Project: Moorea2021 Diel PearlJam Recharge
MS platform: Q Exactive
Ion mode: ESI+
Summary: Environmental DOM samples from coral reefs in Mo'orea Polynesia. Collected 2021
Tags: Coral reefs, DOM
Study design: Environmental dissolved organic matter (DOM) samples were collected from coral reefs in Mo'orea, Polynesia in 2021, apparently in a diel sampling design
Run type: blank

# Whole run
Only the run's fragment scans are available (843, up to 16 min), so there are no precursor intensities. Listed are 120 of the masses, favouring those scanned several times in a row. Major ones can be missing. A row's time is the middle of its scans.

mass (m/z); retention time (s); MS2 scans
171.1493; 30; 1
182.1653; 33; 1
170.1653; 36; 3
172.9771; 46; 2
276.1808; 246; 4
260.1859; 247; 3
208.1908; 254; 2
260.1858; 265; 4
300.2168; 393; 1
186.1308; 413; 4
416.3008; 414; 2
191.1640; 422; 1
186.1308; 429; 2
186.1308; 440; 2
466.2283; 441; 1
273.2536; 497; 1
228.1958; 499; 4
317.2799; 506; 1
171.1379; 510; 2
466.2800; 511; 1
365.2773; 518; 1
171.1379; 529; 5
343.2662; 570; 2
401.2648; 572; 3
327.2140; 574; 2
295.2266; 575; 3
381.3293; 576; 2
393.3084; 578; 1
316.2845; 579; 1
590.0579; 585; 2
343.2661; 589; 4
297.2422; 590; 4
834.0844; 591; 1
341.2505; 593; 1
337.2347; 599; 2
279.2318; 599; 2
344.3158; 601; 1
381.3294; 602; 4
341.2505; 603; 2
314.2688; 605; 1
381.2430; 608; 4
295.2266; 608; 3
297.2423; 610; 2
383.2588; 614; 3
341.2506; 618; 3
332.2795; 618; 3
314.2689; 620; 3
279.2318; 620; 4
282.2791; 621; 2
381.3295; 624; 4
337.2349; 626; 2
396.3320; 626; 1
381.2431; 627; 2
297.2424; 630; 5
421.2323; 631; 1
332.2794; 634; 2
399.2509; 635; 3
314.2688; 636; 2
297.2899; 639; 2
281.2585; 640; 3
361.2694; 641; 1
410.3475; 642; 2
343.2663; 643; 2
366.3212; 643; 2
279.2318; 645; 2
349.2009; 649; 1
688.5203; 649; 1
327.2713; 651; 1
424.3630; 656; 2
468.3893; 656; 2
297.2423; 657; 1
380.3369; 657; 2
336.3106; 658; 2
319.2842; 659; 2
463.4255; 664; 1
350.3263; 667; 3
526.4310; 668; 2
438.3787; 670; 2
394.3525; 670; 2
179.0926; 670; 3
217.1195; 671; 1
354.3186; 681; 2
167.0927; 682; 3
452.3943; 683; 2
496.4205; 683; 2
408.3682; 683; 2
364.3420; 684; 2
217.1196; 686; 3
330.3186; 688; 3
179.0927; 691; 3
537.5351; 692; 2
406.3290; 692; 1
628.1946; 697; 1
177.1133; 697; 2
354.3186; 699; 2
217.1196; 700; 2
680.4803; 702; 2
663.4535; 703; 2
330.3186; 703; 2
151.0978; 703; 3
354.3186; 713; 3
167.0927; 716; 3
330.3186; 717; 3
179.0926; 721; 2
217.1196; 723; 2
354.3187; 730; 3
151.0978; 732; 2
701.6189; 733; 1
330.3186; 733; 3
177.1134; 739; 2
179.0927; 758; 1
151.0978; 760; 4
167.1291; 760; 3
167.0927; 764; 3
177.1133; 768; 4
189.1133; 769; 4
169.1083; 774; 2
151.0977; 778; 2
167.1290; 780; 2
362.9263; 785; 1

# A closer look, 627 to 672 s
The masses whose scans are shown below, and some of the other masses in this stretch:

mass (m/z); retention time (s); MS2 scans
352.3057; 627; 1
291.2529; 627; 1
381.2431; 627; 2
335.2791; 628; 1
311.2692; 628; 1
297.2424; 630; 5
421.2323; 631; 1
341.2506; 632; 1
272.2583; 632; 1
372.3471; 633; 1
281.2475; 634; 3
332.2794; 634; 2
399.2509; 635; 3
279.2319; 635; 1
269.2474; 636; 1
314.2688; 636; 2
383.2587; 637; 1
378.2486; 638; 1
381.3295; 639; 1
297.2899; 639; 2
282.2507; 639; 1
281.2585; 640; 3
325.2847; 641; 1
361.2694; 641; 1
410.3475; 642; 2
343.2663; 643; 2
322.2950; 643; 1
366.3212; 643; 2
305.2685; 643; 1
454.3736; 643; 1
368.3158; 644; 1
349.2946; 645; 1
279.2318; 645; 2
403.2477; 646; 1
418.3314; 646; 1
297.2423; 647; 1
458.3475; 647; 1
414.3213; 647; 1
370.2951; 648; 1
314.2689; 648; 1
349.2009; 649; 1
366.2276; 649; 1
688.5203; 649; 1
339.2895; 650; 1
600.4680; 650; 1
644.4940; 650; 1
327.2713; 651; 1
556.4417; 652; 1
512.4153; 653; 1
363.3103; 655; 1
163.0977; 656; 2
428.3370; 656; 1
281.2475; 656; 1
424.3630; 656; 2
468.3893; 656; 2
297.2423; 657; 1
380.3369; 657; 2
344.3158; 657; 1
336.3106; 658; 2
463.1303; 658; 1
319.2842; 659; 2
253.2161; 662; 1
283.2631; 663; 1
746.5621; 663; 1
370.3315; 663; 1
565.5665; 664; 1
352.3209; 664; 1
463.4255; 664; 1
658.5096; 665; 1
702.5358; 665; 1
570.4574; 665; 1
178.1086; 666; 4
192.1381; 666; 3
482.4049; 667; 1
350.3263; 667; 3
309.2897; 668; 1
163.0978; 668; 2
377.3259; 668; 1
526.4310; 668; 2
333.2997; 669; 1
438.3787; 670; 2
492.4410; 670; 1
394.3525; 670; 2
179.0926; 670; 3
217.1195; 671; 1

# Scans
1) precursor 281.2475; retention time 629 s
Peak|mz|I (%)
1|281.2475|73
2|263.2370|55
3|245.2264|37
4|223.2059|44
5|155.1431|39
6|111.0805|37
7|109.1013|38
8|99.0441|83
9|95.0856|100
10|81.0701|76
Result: The ion is C18H33O2+. Confidence 1.00.
Annotated peaks:
281.2475 C18H33O2+ precursor
263.2370 C18H31O+ loss of H2O
245.2264 C18H29+ loss of 2 H2O
223.2059 C15H27O+ loss of C3H6O
155.1431 C10H19O+
111.0805 C7H11O+
109.1013 C8H13+
99.0441 C5H7O2+
95.0856 C7H11+
81.0701 C6H9+

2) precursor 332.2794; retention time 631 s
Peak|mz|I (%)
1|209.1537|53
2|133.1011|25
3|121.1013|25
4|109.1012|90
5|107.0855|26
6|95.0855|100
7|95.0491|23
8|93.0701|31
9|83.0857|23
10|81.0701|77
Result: Likely formula C18H34O4 ([M+NH4]+, ion C18H38NO4+). Confidence 0.90.
Annotated peaks:
133.1011 C10H13+
121.1013 C9H13+
109.1012 C8H13+
107.0855 C8H11+
95.0855 C7H11+
95.0491 C6H7O+
93.0701 C7H9+
83.0857 C6H11+
81.0701 C6H9+

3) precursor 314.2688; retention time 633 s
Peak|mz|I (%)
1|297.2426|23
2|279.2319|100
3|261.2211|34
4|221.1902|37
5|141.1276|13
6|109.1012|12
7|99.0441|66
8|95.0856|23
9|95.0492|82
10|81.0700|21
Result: The ion is C18H36NO3+. Confidence 1.00.
Annotated peaks:
297.2426 C18H33O3+ loss of NH3
279.2319 C18H31O2+ loss of H2O + NH3
261.2211 C18H29O+ loss of 2 H2O + NH3
221.1902 C15H25O+
141.1276 C9H17O+
109.1012 C8H13+
99.0441 C5H7O2+
95.0856 C7H11+
95.0492 C6H7O+
81.0700 C6H9+

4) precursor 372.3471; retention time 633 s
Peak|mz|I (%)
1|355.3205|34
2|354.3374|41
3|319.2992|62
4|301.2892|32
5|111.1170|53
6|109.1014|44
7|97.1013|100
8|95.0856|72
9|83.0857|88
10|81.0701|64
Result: The ion is C22H46NO3+. Confidence 1.00.
Annotated peaks:
355.3205 C22H43O3+ loss of NH3
354.3374 C22H44NO2+ loss of H2O
319.2992 C22H39O+ loss of 2 H2O + NH3
301.2892 C22H37+
111.1170 C8H15+
109.1014 C8H13+
97.1013 C7H13+
95.0856 C7H11+
83.0857 C6H11+
81.0701 C6H9+

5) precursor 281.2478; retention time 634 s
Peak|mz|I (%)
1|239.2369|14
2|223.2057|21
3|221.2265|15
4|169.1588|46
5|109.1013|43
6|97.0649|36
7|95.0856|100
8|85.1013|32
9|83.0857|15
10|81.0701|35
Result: The ion is C18H33O2+. Confidence 1.00.
Annotated peaks:
239.2369 C16H31O+ loss of C2H2O
223.2057 C15H27O+ loss of C3H6O
221.2265 C16H29+ loss of C2H4O2
169.1588 C11H21O+
109.1013 C8H13+
97.0649 C6H9O+
95.0856 C7H11+
85.1013 C6H13+
83.0857 C6H11+
81.0701 C6H9+

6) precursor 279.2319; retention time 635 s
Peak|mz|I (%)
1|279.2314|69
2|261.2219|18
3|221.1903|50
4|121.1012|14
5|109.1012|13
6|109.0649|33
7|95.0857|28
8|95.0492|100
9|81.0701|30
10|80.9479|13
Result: Appears at about the same time as scan 2, and the two masses fit one molecule, C18H34O4, as [M+NH4]+ there and [M+H-2H2O]+ here. So this ion is probably C18H31O2+.
Annotated peaks:
279.2314 C18H31O2+ precursor
261.2219 C18H29O+ loss of H2O
221.1903 C15H25O+ loss of C3H6O
121.1012 C9H13+
109.1012 C8H13+
109.0649 C7H9O+
95.0857 C7H11+
95.0492 C6H7O+
81.0701 C6H9+

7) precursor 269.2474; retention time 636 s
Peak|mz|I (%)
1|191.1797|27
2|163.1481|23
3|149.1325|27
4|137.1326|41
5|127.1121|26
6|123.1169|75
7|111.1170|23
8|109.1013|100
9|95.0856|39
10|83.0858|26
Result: Likely formula C17H32O2 ([M+H]+, ion C17H33O2+). Confidence 0.83.
Annotated peaks:
191.1797 C14H23+
137.1326 C10H17+
127.1121 C8H15O+
123.1169 C9H15+
111.1170 C8H15+
109.1013 C8H13+
95.0856 C7H11+
83.0858 C6H11+

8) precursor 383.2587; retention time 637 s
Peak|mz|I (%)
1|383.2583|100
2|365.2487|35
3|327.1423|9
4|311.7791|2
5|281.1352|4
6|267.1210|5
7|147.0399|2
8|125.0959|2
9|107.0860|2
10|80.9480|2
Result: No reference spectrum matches. Candidate ion formulas, none certain: C25H35O3+, score 0.89. Assuming C25H35O3+: assigned ions: 365.2487 C25H33O2+, 125.0959 C8H13O+, 107.0860 C8H11+. Mass differences fit H2O to 365.2487.

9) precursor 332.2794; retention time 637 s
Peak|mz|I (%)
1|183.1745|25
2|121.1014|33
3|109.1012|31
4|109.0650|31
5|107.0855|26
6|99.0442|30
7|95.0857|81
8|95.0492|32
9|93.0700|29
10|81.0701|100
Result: Likely formula C18H34O4 ([M+NH4]+, ion C18H38NO4+). Confidence 0.90.
Annotated peaks:
183.1745 C12H23O+
121.1014 C9H13+
109.1012 C8H13+
109.0650 C7H9O+
107.0855 C8H11+
99.0442 C5H7O2+
95.0857 C7H11+
95.0492 C6H7O+
93.0700 C7H9+
81.0701 C6H9+

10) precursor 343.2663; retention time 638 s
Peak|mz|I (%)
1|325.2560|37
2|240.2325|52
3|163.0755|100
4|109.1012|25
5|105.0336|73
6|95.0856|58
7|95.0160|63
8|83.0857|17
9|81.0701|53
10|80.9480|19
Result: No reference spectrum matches. Candidate ion formulas, none certain: C20H39O2S+, score 0.53. Assuming C20H39O2S+: assigned ions: 325.2560 C20H37OS+, 109.1012 C8H13+, 95.0856 C7H11+, 95.0160 C2H7O2S+, 83.0857 C6H11+, 81.0701 C6H9+. Mass differences fit H2O to 325.2560.

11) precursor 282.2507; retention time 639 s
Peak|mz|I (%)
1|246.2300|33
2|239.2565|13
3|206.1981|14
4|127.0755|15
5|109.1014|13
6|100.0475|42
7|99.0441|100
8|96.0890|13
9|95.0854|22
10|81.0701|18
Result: Tentative composition C18H33O2+. The selected precursor is its M+1 isotope peak. Confidence 0.80.

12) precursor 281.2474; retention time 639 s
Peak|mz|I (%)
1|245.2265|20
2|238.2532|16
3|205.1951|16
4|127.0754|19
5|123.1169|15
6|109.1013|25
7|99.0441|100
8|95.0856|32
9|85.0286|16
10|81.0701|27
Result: The ion is C18H33O2+. Confidence 1.00.
Annotated peaks:
245.2265 C18H29+ loss of 2 H2O
205.1951 C15H25+ loss of C3H8O2
127.0754 C7H11O2+
123.1169 C9H15+
109.1013 C8H13+
99.0441 C5H7O2+
95.0856 C7H11+
85.0286 C4H5O2+
81.0701 C6H9+

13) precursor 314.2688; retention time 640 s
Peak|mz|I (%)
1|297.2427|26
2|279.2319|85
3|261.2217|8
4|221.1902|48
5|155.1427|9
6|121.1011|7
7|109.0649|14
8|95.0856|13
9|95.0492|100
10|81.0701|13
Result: The ion is C18H36NO3+. Confidence 1.00.
Annotated peaks:
297.2427 C18H33O3+ loss of NH3
279.2319 C18H31O2+ loss of H2O + NH3
261.2217 C18H29O+ loss of 2 H2O + NH3
221.1902 C15H25O+
155.1427 C10H19O+
121.1011 C9H13+
109.0649 C7H9O+
95.0856 C7H11+
95.0492 C6H7O+
81.0701 C6H9+

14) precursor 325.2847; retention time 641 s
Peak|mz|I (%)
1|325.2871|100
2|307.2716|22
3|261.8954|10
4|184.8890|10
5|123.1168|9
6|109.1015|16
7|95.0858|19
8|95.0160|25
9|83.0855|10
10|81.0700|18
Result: Tentative composition C19H37N2O2+.

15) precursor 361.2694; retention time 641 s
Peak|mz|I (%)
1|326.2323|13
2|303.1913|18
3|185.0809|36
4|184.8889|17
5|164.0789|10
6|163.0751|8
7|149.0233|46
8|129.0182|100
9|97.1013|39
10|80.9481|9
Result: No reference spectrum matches. No confident formula. Mass differences fit H2O + NH3 to 326.2323. Low-mass fragments fit 129.0182 C5H5O4+, 97.1013 C7H13+.

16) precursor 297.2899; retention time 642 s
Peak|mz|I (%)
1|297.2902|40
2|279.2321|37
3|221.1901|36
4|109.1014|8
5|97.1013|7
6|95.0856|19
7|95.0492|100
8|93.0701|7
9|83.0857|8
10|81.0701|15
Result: The ion is C18H37N2O+. Another ion of the same compound would help confirm this. Confidence 0.95.
Annotated peaks:
297.2902 C18H37N2O+ precursor
109.1014 C8H13+
97.1013 C7H13+
95.0856 C7H11+
95.0492 C6H7O+
93.0701 C7H9+
83.0857 C6H11+
81.0701 C6H9+

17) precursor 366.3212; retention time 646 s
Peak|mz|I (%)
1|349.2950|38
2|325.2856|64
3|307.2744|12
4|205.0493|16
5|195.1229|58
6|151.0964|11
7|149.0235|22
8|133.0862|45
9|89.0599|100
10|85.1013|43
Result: Likely formula C19H40O5 ([M+NH4]+, ion C19H44NO5+). Confidence 0.99. Likely class: Organooxygen compounds.
Chance of each structure for C19H40O5 [M+NH4]+:
2-[2-[2-(2-undecoxyethoxy)ethoxy]ethoxy]ethanol, CCCCCCCCCCCOCCOCCOCCOCCO (10%)
none of these (90%)
Annotated peaks:
349.2950 C19H41O5+ loss of NH3
195.1229 C8H19O5+
151.0964 C6H15O4+
85.1013 C6H13+

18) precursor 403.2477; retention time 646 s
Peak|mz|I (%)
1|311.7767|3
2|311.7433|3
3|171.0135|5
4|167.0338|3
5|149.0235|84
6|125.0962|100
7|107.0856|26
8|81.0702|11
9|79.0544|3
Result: Likely formula C24H34O5 ([M+H]+, ion C24H35O5+). Confidence 0.85. Likely class: Benzene and substituted derivatives.
Annotated peaks:
149.0235 C8H5O3+
125.0962 C8H13O+
107.0856 C8H11+
81.0702 C6H9+

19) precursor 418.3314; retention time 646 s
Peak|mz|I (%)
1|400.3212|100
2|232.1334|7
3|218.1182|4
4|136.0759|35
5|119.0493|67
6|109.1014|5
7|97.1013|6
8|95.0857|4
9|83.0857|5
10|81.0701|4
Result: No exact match. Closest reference: 3-hydroxyoctadecanoyl phenethylamine, CCCCCCCCCCCCCCCC(O)CC(=O)NCCc1ccccc1 ([M+H]+ 404.3523), shifted by +13.9793 (+O -H2). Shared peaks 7, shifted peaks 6. That gives C26H43NO3 ([M+H]+). Reads as CH2 oxidized to a carbonyl. The link is tentative.
Annotated peaks:
400.3212 C26H42NO2+ loss of H2O
232.1334 C14H18NO2+
218.1182 C13H16NO2+
136.0759 C8H10NO+
119.0493 C8H7O+
109.1014 C8H13+
97.1013 C7H13+
95.0857 C7H11+
83.0857 C6H11+
81.0701 C6H9+

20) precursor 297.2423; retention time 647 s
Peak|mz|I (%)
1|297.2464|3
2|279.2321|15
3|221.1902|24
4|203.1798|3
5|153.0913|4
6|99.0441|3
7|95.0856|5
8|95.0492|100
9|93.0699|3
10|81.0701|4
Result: The ion is C18H33O3+. Confidence 0.98.
Annotated peaks:
279.2321 C18H31O2+ loss of H2O
221.1902 C15H25O+ loss of C3H8O2
95.0856 C7H11+
95.0492 C6H7O+

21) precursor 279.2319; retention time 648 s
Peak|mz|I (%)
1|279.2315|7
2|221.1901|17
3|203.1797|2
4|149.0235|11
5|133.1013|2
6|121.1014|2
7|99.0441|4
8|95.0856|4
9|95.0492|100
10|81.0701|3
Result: The ion is C18H31O2+. Confidence 0.92.
Annotated peaks:
279.2315 C18H31O2+ precursor
221.1901 C15H25O+ loss of C3H6O
99.0441 C5H7O2+
95.0492 C6H7O+

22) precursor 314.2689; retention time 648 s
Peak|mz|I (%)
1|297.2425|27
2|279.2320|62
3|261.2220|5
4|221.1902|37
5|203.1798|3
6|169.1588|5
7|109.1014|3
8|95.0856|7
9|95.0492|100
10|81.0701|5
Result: The ion is C18H36NO3+. Confidence 1.00.
Annotated peaks:
297.2425 C18H33O3+ loss of NH3
279.2320 C18H31O2+ loss of H2O + NH3
261.2220 C18H29O+ loss of 2 H2O + NH3
221.1902 C15H25O+
169.1588 C11H21O+
95.0856 C7H11+
95.0492 C6H7O+
81.0701 C6H9+

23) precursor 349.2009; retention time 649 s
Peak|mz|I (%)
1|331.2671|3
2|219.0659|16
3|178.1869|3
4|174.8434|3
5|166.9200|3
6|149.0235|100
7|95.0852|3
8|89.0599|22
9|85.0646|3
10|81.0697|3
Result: Likely formula C20H28O5 ([M+H]+, ion C20H29O5+). Confidence 0.98. Likely class: Benzene and substituted derivatives.
Annotated peaks:
219.0659 C12H11O4+
149.0235 C8H5O3+

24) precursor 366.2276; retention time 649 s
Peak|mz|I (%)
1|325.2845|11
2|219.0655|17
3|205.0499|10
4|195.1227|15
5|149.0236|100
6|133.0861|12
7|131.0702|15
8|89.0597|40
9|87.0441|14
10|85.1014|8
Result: Elutes with scan 23, and the two masses fit one molecule, C20H28O5, as [M+H]+ there and [M+NH4]+ here. The ion is then C20H32NO5+.
Annotated peaks:
195.1227 C8H19O5+
149.0236 C8H5O3+
131.0702 C6H11O3+
87.0441 C4H7O2+
85.1014 C6H13+

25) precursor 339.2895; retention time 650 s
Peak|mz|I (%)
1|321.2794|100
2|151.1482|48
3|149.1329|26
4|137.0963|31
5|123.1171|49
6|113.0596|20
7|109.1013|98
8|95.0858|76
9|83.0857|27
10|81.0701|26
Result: The ion is C21H39O3+. Confidence 0.99.
Annotated peaks:
321.2794 C21H37O2+ loss of H2O
151.1482 C11H19+
149.1329 C11H17+
137.0963 C9H13O+
123.1171 C9H15+
113.0596 C6H9O2+
109.1013 C8H13+
95.0858 C7H11+
83.0857 C6H11+
81.0701 C6H9+

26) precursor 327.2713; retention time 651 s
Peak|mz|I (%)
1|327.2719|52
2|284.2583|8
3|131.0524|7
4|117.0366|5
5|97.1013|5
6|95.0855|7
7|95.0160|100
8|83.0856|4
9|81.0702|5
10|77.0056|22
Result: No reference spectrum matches. No confident formula. Low-mass fragments fit 95.0855 C7H11+, 81.0702 C6H9+.

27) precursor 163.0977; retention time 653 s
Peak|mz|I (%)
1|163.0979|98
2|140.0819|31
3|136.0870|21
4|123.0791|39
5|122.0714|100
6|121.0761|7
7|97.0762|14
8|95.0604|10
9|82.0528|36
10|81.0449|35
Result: The ion is C8H11N4+. Confidence 1.00.
Annotated peaks:
163.0979 C8H11N4+ precursor
136.0870 C7H10N3+ loss of HCN
123.0791 C6H9N3+•
122.0714 C6H8N3+ loss of C2H3N
121.0761 C7H9N2+ loss of CH2N2
97.0762 C5H9N2+ loss of C3H2N2
95.0604 C5H7N2+ loss of C3H4N2
81.0449 C4H5N2+ loss of C4H6N2

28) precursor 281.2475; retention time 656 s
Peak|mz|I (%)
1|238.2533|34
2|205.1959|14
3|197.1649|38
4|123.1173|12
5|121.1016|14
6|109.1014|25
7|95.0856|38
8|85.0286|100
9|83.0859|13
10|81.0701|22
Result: The ion is C18H33O2+. Confidence 0.99.
Chance of each structure for C18H32O2 [M+H]+:
CCCCCCCCCCCCC1CC(=O)C=C(C)O1 (in silico) (13%)
5,5-dihexylcyclohexane-1,3-dione, CCCCCCC1(CCCCCC)CC(=O)CC(=O)C1 (7%)
none of these (80%)
Annotated peaks:
205.1959 C15H25+ loss of C3H8O2
123.1173 C9H15+
121.1016 C9H13+
109.1014 C8H13+
95.0856 C7H11+
85.0286 C4H5O2+
83.0859 C6H11+
81.0701 C6H9+

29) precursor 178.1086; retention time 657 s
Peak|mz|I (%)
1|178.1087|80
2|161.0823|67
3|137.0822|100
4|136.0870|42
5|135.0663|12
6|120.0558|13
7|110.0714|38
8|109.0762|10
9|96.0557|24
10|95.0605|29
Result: The ion is C8H12N5+. Confidence 1.00.
Annotated peaks:
178.1087 C8H12N5+ precursor
161.0823 C8H9N4+ loss of NH3
137.0822 C6H9N4+ loss of C2H3N
136.0870 C7H10N3+ loss of CH2N2
135.0663 C6H7N4+ loss of C2H5N
120.0558 C6H6N3+ loss of C2H6N2
110.0714 C5H8N3+ loss of C3H4N2
109.0762 C6H9N2+ loss of C2H3N3
96.0557 C4H6N3+ loss of C4H6N2
95.0605 C5H7N2+ loss of C3H5N3

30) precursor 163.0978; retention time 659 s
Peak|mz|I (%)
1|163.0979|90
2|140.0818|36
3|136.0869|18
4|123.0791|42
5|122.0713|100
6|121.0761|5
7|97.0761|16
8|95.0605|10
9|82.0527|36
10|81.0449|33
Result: The ion is C8H11N4+. Confidence 1.00.
Annotated peaks:
163.0979 C8H11N4+ precursor
136.0869 C7H10N3+ loss of HCN
123.0791 C6H9N3+•
122.0713 C6H8N3+ loss of C2H3N
121.0761 C7H9N2+ loss of CH2N2
97.0761 C5H9N2+ loss of C3H2N2
95.0605 C5H7N2+ loss of C3H4N2
81.0449 C4H5N2+ loss of C4H6N2

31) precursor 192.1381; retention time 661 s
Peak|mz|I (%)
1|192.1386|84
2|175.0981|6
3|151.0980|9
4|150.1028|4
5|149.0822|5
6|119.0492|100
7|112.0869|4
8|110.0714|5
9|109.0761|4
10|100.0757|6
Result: The ion is C12H18NO+. Confidence 1.00. Likely class: Benzene and substituted derivatives.
Annotated peaks:
192.1386 C12H18NO+ precursor
119.0492 C8H7O+ loss of C4H11N
100.0757 C5H10NO+ loss of C7H8

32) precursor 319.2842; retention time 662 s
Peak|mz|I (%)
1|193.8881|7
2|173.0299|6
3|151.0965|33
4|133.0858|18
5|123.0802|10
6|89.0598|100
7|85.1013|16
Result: The ion is C18H39O4+. Confidence 1.00. Likely class: Organooxygen compounds.
Annotated peaks:
151.0965 C6H15O4+
123.0802 C8H11O+
85.1013 C6H13+

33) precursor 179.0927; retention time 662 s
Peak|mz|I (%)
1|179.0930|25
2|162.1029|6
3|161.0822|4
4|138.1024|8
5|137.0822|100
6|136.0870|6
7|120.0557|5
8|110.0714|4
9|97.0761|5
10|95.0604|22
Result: The ion is C8H11N4O+. Confidence 0.96.
Annotated peaks:
179.0930 C8H11N4O+ precursor
161.0822 C8H9N4+ loss of H2O
137.0822 C6H9N4+ loss of C2H2O
136.0870 C7H10N3+ loss of HNCO
120.0557 C6H6N3+ loss of C2H5NO
97.0761 C5H9N2+ loss of C3H2N2O
95.0604 C5H7N2+ loss of C3H4N2O

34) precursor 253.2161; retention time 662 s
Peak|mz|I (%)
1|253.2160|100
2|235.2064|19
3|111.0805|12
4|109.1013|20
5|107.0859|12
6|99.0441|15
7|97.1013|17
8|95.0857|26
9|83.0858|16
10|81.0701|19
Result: The ion is C16H29O2+. Confidence 1.00.
Annotated peaks:
253.2160 C16H29O2+ precursor
235.2064 C16H27O+ loss of H2O
111.0805 C7H11O+
109.1013 C8H13+
107.0859 C8H11+
99.0441 C5H7O2+
97.1013 C7H13+
95.0857 C7H11+
83.0858 C6H11+
81.0701 C6H9+

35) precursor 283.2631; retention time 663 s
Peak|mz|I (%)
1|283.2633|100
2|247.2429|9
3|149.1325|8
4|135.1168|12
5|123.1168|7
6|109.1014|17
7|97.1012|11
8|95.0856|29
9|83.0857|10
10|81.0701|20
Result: Tentative composition C18H35O2+. This spectrum alone may not be enough to confirm it. Confidence 0.80.
Annotated peaks:
283.2633 C18H35O2+ precursor
247.2429 C18H31+ loss of 2 H2O
149.1325 C11H17+
135.1168 C10H15+
123.1168 C9H15+
109.1014 C8H13+
97.1012 C7H13+
95.0856 C7H11+
83.0857 C6H11+
81.0701 C6H9+

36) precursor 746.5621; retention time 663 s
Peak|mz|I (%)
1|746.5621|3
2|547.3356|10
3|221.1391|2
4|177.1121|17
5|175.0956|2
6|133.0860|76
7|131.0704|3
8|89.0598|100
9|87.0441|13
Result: Tentative composition C37H80NO13+. Confidence 0.66. Likely class: Organooxygen compounds.
Chance of each structure for C37H76O13 [M+NH4]+:
CCCCCCCCCCCCCOCCOCCOCCOCCOCCOCCOCCOCCOCCOCCOCCOCCO (16%)
CCCCCCCCCCCC(C)OCCOCCOCCOCCOCCOCCOCCOCCOCCOCCOCCOCCO (in silico) (6%)
none of these (78%)
Annotated peaks:
746.5621 C37H80NO13+ precursor
177.1121 C8H17O4+
133.0860 C6H13O3+
89.0598 C4H9O2+
87.0441 C4H7O2+

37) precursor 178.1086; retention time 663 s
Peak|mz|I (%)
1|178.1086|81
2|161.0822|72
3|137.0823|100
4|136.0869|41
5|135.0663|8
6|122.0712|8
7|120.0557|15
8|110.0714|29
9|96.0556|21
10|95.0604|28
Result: The ion is C8H12N5+. Confidence 1.00.
Annotated peaks:
178.1086 C8H12N5+ precursor
161.0822 C8H9N4+ loss of NH3
137.0823 C6H9N4+ loss of C2H3N
136.0869 C7H10N3+ loss of CH2N2
135.0663 C6H7N4+ loss of C2H5N
122.0712 C6H8N3+ loss of C2H4N2
120.0557 C6H6N3+ loss of C2H6N2
110.0714 C5H8N3+ loss of C3H4N2
96.0556 C4H6N3+ loss of C4H6N2
95.0604 C5H7N2+ loss of C3H5N3

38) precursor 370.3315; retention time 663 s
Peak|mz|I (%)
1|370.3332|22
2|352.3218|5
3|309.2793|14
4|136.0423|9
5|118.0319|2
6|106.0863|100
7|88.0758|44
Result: Lipid FA 18:1 amide of diethanolamine (C22H43NO3, [M+H]+); chains and positions are not fixed. Confidence 0.91.
Annotated peaks:
370.3332 C22H44NO3+ precursor
352.3218 C22H42NO2+ loss of H2O
309.2793 C20H37O2+ loss of C2H7NO
106.0863 C4H12NO2+
88.0758 C4H10NO+

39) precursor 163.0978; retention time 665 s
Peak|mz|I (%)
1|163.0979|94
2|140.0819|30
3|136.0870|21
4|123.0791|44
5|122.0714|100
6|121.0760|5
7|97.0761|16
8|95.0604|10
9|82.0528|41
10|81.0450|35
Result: The ion is C8H11N4+. Confidence 1.00.
Annotated peaks:
163.0979 C8H11N4+ precursor
136.0870 C7H10N3+ loss of HCN
123.0791 C6H9N3+•
122.0714 C6H8N3+ loss of C2H3N
121.0760 C7H9N2+ loss of CH2N2
97.0761 C5H9N2+ loss of C3H2N2
95.0604 C5H7N2+ loss of C3H4N2
81.0450 C4H5N2+ loss of C4H6N2

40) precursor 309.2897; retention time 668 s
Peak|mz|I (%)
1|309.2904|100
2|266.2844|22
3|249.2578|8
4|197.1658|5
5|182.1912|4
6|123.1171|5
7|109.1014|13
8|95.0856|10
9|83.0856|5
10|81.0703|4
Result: Tentatively [(9Z,12Z)-octadeca-9,12-dienyl]urea, CCCCCC=CCC=CCCCCCCCCNC(N)=O or a related isomer (C19H36N2O, [M+H]+). Confidence 0.54.
Annotated peaks:
309.2904 C19H37N2O+ precursor
266.2844 C18H36N+ loss of HNCO
249.2578 C18H33+ loss of CH4N2O
197.1658 C11H21N2O+
182.1912 C12H24N+
123.1171 C9H15+
109.1014 C8H13+
95.0856 C7H11+
83.0856 C6H11+
81.0703 C6H9+

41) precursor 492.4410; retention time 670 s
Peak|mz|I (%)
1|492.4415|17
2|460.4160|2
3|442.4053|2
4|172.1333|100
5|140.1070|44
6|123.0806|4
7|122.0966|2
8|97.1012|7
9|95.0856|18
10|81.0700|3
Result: The ion is C31H58NO3+. Confidence 0.96.
Annotated peaks:
492.4415 C31H58NO3+ precursor
172.1333 C9H18NO2+
140.1070 C8H14NO+
123.0806 C8H11O+
97.1012 C7H13+
95.0856 C7H11+

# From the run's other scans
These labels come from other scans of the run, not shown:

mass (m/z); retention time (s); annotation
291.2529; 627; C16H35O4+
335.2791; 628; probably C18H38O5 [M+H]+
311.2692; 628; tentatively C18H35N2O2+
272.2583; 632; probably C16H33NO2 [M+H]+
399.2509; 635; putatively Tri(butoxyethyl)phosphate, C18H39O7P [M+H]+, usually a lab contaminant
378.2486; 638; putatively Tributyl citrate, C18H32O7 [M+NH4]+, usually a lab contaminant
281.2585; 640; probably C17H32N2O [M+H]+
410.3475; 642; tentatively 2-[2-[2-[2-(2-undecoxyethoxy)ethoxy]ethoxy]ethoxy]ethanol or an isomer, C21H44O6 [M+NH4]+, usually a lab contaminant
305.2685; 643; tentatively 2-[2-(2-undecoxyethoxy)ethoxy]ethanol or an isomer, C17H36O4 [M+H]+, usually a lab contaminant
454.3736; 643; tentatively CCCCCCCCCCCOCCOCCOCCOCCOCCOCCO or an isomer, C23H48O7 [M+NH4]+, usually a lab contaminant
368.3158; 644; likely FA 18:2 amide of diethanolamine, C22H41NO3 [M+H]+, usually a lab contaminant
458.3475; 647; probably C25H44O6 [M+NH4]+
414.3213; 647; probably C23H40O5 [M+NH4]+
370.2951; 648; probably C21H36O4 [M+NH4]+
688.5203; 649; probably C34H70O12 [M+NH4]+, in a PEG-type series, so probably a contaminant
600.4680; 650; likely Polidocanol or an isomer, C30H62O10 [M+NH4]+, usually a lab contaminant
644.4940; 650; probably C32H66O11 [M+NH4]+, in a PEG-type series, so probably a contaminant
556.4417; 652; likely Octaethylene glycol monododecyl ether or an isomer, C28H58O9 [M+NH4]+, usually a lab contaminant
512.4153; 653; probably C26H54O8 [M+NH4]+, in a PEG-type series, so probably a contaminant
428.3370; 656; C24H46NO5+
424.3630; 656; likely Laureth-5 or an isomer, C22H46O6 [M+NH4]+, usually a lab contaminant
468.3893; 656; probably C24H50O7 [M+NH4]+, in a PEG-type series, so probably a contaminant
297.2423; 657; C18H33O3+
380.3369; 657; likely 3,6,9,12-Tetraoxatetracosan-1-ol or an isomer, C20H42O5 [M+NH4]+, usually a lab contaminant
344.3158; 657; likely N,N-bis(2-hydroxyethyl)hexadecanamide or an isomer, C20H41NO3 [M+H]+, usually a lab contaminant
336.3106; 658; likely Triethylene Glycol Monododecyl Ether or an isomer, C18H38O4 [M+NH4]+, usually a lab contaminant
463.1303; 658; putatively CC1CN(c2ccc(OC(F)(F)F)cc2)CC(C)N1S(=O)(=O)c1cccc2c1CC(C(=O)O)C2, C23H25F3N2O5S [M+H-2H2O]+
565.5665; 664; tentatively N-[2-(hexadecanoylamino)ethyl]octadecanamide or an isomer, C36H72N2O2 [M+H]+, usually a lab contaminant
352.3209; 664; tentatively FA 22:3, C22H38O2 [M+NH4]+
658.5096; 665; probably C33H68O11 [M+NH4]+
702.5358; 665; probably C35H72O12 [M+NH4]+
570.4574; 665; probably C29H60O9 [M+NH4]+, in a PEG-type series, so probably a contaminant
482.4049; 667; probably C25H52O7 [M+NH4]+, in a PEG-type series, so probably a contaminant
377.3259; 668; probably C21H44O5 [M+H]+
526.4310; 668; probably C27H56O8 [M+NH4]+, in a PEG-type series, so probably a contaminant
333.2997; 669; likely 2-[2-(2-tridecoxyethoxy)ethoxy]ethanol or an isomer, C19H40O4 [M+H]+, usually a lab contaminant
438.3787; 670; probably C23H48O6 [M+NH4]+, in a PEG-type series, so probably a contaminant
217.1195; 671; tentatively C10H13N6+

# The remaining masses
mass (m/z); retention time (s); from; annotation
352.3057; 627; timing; probably [M+NH4]+ of the molecule that gives 335.2791 (C18H38O5)
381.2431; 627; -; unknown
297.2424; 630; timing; probably [M+H-H2O]+ of the molecule that gives 332.2794 (C18H34O4)
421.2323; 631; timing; probably [M+Na]+ of the molecule that gives 399.2509 (putatively Tri(butoxyethyl)phosphate), usually a lab contaminant
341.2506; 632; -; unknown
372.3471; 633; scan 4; C22H46NO3+
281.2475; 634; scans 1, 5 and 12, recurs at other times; C18H33O2+ (perhaps background, or a peak's tail)
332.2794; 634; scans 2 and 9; probably C18H34O4 [M+NH4]+
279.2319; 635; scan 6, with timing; probably [M+H-2H2O]+ of the molecule that gives 332.2794 (C18H34O4)
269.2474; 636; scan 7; probably C17H32O2 [M+H]+
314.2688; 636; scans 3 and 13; C18H36NO3+
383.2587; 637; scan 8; unknown
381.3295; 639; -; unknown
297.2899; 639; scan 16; probably C18H37N2O+
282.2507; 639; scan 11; perhaps an isotope peak of C18H33O2+
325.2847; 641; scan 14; tentatively C19H37N2O2+
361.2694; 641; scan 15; unknown
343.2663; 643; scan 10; unknown
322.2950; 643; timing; probably [M+NH4]+ of the molecule that gives 305.2685 (tentatively 2-[2-(2-undecoxyethoxy)ethoxy]ethanol or an isomer), usually a lab contaminant
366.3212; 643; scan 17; probably C19H40O5 [M+NH4]+
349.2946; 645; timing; probably [M+H]+ of the molecule that gives 366.3212 (C19H40O5)
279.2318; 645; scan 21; C18H31O2+
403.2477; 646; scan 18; probably C24H34O5 [M+H]+
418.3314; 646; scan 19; probably C26H43NO3 [M+H]+
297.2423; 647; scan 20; C18H33O3+
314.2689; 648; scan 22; C18H36NO3+
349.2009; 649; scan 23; probably C20H28O5 [M+H]+
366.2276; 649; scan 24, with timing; probably [M+NH4]+ of the molecule that gives 349.2009 (C20H28O5)
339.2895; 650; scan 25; C21H39O3+
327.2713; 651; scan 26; unknown
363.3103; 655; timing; probably [M+H]+ of the molecule that gives 380.3369 (likely 3,6,9,12-Tetraoxatetracosan-1-ol or an isomer), usually a lab contaminant
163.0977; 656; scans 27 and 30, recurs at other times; C8H11N4+ (perhaps background, or a peak's tail)
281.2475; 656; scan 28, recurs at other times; C18H33O2+ (perhaps background, or a peak's tail)
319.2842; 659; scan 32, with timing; probably [M+H]+ of the molecule that gives 336.3106 (likely Triethylene Glycol Monododecyl Ether or an isomer), usually a lab contaminant
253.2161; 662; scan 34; C16H29O2+
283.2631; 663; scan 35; tentatively C18H35O2+
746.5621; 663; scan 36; tentatively C37H80NO13+
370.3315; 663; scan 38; FA 18:1 amide of diethanolamine, C22H43NO3 [M+H]+, usually a lab contaminant
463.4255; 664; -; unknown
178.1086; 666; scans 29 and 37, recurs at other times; C8H12N5+ (perhaps background, or a peak's tail)
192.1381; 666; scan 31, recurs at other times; C12H18NO+ (perhaps background, or a peak's tail)
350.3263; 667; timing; probably [M+NH4]+ of the molecule that gives 333.2997 (likely 2-[2-(2-tridecoxyethoxy)ethoxy]ethanol or an isomer), usually a lab contaminant
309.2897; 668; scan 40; tentatively [(9Z,12Z)-octadeca-9,12-dienyl]urea or an isomer, C19H36N2O [M+H]+
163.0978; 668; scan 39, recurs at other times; C8H11N4+ (perhaps background, or a peak's tail)
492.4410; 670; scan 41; C31H58NO3+
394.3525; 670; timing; probably [M+NH4]+ of the molecule that gives 377.3259 (C21H44O5)
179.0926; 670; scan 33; C8H11N4O+

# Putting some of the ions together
- At 628 s, 2 masses probably come from one molecule, C18H38O5: 335.2791 [M+H]+ and 352.3057 [M+NH4]+.
- At 634 s, 3 masses probably come from one molecule, C18H34O4: 332.2794 [M+NH4]+, 297.2424 [M+H-H2O]+ and 279.2319 [M+H-2H2O]+.
- At 635 s, 2 masses probably come from one molecule, putatively Tri(butoxyethyl)phosphate (C18H39O7P), usually a lab contaminant: 399.2509 [M+H]+ and 421.2323 [M+Na]+.
- At 643 s, 2 masses probably come from one molecule, C19H40O5: 366.3212 [M+NH4]+ and 349.2946 [M+H]+.
- At 643 s, 2 masses probably come from one molecule, tentatively 2-[2-(2-undecoxyethoxy)ethoxy]ethanol or an isomer (C17H36O4), usually a lab contaminant: 305.2685 [M+H]+ and 322.2950 [M+NH4]+.
- At 649 s, 2 masses probably come from one molecule, C20H28O5: 349.2009 [M+H]+ and 366.2276 [M+NH4]+.
- At 657 s, 2 masses probably come from one molecule, likely 3,6,9,12-Tetraoxatetracosan-1-ol or an isomer (C20H42O5), usually a lab contaminant: 380.3369 [M+NH4]+ and 363.3103 [M+H]+.
- At 658 s, 2 masses probably come from one molecule, likely Triethylene Glycol Monododecyl Ether or an isomer (C18H38O4), usually a lab contaminant: 336.3106 [M+NH4]+ and 319.2842 [M+H]+.
- At 668 s, 2 masses probably come from one molecule, C21H44O5: 377.3259 [M+H]+ and 394.3525 [M+NH4]+.
- At 669 s, 2 masses probably come from one molecule, likely 2-[2-(2-tridecoxyethoxy)ethoxy]ethanol or an isomer (C19H40O4), usually a lab contaminant: 333.2997 [M+H]+ and 350.3263 [M+NH4]+.